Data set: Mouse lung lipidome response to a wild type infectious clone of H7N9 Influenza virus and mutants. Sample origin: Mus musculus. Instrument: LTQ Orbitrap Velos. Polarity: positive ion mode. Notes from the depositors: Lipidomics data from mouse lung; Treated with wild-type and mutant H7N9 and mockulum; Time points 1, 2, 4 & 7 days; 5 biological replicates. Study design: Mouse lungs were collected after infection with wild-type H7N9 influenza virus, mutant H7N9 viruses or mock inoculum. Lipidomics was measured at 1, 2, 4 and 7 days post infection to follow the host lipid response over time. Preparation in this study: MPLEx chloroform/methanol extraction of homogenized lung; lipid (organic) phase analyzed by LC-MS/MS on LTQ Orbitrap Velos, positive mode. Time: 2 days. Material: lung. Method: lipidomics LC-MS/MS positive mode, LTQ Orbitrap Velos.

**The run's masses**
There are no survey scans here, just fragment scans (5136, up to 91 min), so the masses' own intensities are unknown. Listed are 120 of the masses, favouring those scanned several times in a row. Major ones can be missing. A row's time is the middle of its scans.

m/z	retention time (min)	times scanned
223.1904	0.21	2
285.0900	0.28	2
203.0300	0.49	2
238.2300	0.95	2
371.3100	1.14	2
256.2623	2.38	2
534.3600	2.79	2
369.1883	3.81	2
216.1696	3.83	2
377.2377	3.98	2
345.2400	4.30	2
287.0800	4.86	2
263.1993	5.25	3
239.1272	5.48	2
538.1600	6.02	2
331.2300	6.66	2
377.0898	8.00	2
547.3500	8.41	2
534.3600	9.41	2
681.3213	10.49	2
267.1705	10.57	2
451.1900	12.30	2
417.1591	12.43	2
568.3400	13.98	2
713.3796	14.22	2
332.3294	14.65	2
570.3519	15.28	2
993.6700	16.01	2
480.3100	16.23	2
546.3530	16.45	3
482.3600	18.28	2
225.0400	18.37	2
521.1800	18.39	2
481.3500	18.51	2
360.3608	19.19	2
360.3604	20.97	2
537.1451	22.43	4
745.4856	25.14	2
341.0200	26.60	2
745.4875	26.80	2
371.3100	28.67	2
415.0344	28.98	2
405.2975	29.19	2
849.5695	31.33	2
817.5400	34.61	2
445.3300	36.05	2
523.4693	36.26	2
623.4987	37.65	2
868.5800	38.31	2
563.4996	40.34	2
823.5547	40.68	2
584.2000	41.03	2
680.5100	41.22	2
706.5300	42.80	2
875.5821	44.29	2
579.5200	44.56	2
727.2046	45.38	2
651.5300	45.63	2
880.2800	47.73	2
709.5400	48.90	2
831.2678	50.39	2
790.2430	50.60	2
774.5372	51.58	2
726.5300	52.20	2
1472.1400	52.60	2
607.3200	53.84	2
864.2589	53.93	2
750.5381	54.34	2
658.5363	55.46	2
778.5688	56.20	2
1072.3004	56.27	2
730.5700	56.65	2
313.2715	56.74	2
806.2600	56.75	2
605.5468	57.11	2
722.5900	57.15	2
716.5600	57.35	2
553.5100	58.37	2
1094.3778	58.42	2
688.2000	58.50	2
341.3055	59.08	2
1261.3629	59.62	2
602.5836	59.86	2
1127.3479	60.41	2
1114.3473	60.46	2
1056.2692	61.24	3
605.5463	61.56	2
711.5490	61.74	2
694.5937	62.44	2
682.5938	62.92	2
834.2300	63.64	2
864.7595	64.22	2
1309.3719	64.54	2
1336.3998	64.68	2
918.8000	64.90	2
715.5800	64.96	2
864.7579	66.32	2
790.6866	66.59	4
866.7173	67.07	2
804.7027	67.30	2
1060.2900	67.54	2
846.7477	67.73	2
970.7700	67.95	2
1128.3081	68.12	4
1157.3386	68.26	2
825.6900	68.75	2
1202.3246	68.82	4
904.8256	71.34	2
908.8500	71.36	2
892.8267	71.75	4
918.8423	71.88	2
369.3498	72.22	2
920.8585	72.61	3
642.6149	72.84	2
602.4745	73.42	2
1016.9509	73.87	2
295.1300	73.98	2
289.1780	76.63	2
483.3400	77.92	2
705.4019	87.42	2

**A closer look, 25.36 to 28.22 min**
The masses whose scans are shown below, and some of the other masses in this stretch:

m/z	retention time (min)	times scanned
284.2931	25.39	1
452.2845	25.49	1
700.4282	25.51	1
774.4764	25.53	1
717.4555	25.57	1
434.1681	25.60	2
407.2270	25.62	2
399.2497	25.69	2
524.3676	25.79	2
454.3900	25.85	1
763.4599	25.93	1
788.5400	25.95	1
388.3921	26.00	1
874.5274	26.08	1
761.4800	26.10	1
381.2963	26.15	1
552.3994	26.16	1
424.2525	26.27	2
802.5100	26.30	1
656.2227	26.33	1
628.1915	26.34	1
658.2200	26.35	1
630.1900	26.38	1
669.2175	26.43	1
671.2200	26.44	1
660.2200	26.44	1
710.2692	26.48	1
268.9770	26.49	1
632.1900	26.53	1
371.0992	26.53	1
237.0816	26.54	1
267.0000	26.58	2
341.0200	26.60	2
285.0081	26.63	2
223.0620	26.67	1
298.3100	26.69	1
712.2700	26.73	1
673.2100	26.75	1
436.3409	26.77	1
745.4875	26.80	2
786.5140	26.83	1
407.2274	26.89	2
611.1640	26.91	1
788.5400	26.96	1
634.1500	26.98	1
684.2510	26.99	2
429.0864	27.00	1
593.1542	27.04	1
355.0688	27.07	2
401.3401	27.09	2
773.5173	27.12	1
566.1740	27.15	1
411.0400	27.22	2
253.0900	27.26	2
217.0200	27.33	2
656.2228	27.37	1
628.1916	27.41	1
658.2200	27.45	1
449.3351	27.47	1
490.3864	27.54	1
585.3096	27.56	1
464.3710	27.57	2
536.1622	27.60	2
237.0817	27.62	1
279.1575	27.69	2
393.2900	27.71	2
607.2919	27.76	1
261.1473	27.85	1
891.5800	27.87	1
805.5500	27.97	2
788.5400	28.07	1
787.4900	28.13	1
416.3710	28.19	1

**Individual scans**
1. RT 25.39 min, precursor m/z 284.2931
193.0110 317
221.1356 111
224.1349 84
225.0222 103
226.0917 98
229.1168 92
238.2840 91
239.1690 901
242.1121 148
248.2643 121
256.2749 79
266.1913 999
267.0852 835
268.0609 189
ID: Best ion formula, uncertain: C18H38NO+. Much of the strong signal is not assigned to this ion.

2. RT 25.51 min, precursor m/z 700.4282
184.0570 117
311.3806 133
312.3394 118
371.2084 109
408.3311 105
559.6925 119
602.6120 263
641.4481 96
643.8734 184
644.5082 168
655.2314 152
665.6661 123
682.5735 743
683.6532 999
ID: Best ion formula, uncertain: C42H58N3O6+. Another ion of the same compound would help confirm this. Much of the strong signal is not assigned to this ion.

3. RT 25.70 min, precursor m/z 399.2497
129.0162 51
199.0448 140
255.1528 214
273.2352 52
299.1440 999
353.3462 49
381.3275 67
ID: Composition C18H40O7P+; not identified further. This scan alone may not settle the call. Much of the strong signal is not assigned to this ion.

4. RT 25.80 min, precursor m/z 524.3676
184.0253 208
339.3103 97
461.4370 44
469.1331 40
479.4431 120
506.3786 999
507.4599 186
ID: Best ion formula, uncertain: C26H55NO7P+. This scan alone may not settle the call. Much of the strong signal is not assigned to this ion.

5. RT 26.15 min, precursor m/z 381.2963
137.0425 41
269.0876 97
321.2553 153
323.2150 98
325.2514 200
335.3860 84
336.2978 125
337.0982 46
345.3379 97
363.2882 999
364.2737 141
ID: Tentative formulas, best first: C23H41O4+, score 0.54.

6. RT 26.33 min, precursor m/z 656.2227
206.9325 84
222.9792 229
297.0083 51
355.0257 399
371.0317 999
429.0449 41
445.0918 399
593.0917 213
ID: Likely siloxane background ion. This scan alone may not settle the call.

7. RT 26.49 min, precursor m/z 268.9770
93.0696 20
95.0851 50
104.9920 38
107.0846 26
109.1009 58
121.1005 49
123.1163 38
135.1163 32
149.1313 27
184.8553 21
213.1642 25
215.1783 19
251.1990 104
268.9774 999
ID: Not annotated.

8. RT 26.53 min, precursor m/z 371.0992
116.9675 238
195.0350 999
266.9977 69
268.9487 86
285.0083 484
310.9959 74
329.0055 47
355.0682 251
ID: Likely siloxane background ion.

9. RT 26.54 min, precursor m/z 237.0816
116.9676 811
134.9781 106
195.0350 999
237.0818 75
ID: Likely inorganic or metal-containing ion.

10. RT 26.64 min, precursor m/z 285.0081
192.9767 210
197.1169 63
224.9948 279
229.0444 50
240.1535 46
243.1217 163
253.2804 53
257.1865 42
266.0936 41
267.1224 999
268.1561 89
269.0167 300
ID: Likely inorganic or metal-containing ion. This scan alone may not settle the call.

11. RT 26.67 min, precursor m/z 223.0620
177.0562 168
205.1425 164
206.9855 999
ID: Likely siloxane background ion. This scan alone may not settle the call.

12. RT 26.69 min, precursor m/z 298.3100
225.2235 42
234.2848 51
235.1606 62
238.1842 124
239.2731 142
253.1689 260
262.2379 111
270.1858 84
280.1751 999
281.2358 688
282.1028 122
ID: Best ion formula, uncertain: C19H40NO+. This scan alone may not settle the call. Much of the strong signal is not assigned to this ion.

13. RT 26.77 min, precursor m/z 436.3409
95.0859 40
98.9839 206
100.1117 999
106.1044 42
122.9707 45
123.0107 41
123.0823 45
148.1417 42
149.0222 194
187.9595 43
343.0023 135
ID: Small ions: 100.1117 C6H14N+. Tentative formulas, best first: C26H46NO4+, score 0.16.

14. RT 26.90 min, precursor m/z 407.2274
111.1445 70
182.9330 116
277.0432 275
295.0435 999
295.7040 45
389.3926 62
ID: Composition C20H39O4S2+; not identified further. This scan alone may not settle the call. Much of the strong signal is not assigned to this ion.

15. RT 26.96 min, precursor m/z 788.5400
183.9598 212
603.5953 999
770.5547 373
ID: Best ion formula, uncertain: C42H79NO10P+. This scan alone may not settle the call.

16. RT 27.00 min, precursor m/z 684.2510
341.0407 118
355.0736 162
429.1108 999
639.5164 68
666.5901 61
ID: Likely siloxane background ion. This scan alone may not settle the call.

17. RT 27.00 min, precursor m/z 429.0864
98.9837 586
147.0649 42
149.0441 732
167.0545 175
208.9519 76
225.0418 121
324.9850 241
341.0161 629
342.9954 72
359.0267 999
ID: Likely siloxane background ion.

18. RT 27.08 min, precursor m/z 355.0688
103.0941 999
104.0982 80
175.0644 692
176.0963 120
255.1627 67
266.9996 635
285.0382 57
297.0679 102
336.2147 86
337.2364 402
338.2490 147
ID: Likely siloxane background ion. This scan alone may not settle the call.

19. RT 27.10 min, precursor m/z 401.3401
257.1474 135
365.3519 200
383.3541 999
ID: Composition C27H45O2+; not identified further. This scan alone may not settle the call. Much of the strong signal is not assigned to this ion.

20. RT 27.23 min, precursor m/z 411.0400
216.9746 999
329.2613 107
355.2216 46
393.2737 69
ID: Likely inorganic or metal-containing ion. This scan alone may not settle the call.

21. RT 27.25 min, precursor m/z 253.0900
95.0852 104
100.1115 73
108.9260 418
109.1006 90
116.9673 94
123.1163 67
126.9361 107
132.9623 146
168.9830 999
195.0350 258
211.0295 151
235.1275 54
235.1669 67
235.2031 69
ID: Small ions: 123.1163 C9H15+, 109.1006 C8H13+, 95.0852 C7H11+.

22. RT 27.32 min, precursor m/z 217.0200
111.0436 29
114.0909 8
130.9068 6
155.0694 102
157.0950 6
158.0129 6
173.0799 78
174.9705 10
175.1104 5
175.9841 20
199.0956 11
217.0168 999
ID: Unknown.

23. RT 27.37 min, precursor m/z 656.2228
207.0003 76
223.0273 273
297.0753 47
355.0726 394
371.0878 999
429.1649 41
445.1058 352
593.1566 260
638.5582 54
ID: Tentative formulas, best first: C32H38N3O10S+, score 0.10.

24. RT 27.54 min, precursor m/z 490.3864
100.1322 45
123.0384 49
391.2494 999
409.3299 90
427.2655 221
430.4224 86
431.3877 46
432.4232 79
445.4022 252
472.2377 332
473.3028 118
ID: Best ion formula, uncertain: C30H52NO4+. Much of the strong signal is not assigned to this ion.

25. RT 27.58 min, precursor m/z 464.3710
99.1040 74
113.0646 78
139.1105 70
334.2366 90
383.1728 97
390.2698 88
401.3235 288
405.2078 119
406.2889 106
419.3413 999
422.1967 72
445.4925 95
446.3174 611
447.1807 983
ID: Best ion formula, uncertain: C28H50NO4+. This scan alone may not settle the call. Much of the strong signal is not assigned to this ion.

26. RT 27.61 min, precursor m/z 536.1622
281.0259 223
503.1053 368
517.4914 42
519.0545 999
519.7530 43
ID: Likely siloxane background ion. This scan alone may not settle the call.

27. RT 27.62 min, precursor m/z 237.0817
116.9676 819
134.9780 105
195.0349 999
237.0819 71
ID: Likely inorganic or metal-containing ion.

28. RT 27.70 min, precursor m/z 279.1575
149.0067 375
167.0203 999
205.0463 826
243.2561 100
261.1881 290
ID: Composition C16H23O4+; not identified further. This scan alone may not settle the call. Much of the strong signal is not assigned to this ion.

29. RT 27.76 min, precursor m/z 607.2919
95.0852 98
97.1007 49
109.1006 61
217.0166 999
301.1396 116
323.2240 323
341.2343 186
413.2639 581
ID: Small ions: 109.1006 C8H13+, 95.0852 C7H11+.

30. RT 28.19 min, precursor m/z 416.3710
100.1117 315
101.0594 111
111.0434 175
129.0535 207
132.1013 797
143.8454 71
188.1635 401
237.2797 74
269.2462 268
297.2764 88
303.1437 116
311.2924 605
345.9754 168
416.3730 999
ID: Assigned product ions: 311.2924 C20H39O2+, 188.1635 C10H22NO2+, 132.1013 C6H14NO2+. Best ion formula, uncertain: C24H50NO4+.

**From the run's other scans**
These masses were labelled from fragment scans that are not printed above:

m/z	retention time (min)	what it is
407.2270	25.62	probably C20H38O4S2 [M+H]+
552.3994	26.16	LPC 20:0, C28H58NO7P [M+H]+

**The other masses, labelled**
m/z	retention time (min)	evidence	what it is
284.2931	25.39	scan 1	tentatively C18H38NO+ (the spectrum may be mixed)
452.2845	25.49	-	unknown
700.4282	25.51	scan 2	tentatively C42H58N3O6+ (the spectrum may be mixed)
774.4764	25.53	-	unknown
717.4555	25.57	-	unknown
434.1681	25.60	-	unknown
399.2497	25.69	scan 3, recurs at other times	probably C18H40O7P+ (the spectrum may be mixed) (perhaps background, or a peak's tail)
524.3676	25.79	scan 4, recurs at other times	tentatively C26H55NO7P+ (the spectrum may be mixed) (perhaps background, or a peak's tail)
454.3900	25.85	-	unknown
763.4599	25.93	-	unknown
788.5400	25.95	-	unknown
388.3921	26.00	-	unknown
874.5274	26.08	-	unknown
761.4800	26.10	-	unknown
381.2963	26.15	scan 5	unknown
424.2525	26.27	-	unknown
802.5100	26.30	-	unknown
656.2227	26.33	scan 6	probably a siloxane background ion
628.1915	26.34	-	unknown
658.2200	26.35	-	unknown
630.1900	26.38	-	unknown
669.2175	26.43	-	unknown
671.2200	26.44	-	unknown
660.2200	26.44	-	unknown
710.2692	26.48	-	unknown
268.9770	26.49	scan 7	unknown
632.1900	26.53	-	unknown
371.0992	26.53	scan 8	probably a siloxane background ion
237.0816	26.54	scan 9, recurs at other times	probably an inorganic or metal-containing ion (perhaps background, or a peak's tail)
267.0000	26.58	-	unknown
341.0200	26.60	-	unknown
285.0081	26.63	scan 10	probably an inorganic or metal-containing ion
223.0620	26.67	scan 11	probably a siloxane background ion
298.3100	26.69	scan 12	tentatively C19H40NO+ (the spectrum may be mixed)
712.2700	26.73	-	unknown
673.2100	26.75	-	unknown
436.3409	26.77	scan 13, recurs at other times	unknown (perhaps background, or a peak's tail)
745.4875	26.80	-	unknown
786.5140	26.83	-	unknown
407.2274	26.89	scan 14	probably C20H39O4S2+ (the spectrum may be mixed)
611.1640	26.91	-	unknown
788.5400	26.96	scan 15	tentatively C42H79NO10P+
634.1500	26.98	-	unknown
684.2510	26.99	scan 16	probably a siloxane background ion
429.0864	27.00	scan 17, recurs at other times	probably a siloxane background ion (perhaps background, or a peak's tail)
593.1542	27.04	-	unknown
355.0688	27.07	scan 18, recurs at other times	probably a siloxane background ion (perhaps background, or a peak's tail)
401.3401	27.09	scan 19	probably C27H45O2+ (the spectrum may be mixed)
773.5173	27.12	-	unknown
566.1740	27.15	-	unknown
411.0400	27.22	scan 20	probably an inorganic or metal-containing ion
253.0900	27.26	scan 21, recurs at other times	unknown (perhaps background, or a peak's tail)
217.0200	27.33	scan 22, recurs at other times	unknown (perhaps background, or a peak's tail)
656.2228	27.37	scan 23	unknown
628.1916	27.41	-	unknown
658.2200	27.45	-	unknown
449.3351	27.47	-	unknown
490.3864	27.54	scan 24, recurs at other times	tentatively C30H52NO4+ (the spectrum may be mixed) (perhaps background, or a peak's tail)
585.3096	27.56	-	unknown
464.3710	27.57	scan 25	tentatively C28H50NO4+ (the spectrum may be mixed)
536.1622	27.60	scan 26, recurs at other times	probably a siloxane background ion (perhaps background, or a peak's tail)
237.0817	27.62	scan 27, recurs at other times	probably an inorganic or metal-containing ion (perhaps background, or a peak's tail)
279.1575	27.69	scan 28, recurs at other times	probably C16H23O4+ (the spectrum may be mixed) (perhaps background, or a peak's tail)
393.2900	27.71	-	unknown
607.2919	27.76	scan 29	unknown
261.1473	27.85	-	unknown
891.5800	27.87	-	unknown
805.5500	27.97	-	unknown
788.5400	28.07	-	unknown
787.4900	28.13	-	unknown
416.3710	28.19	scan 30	tentatively C24H50NO4+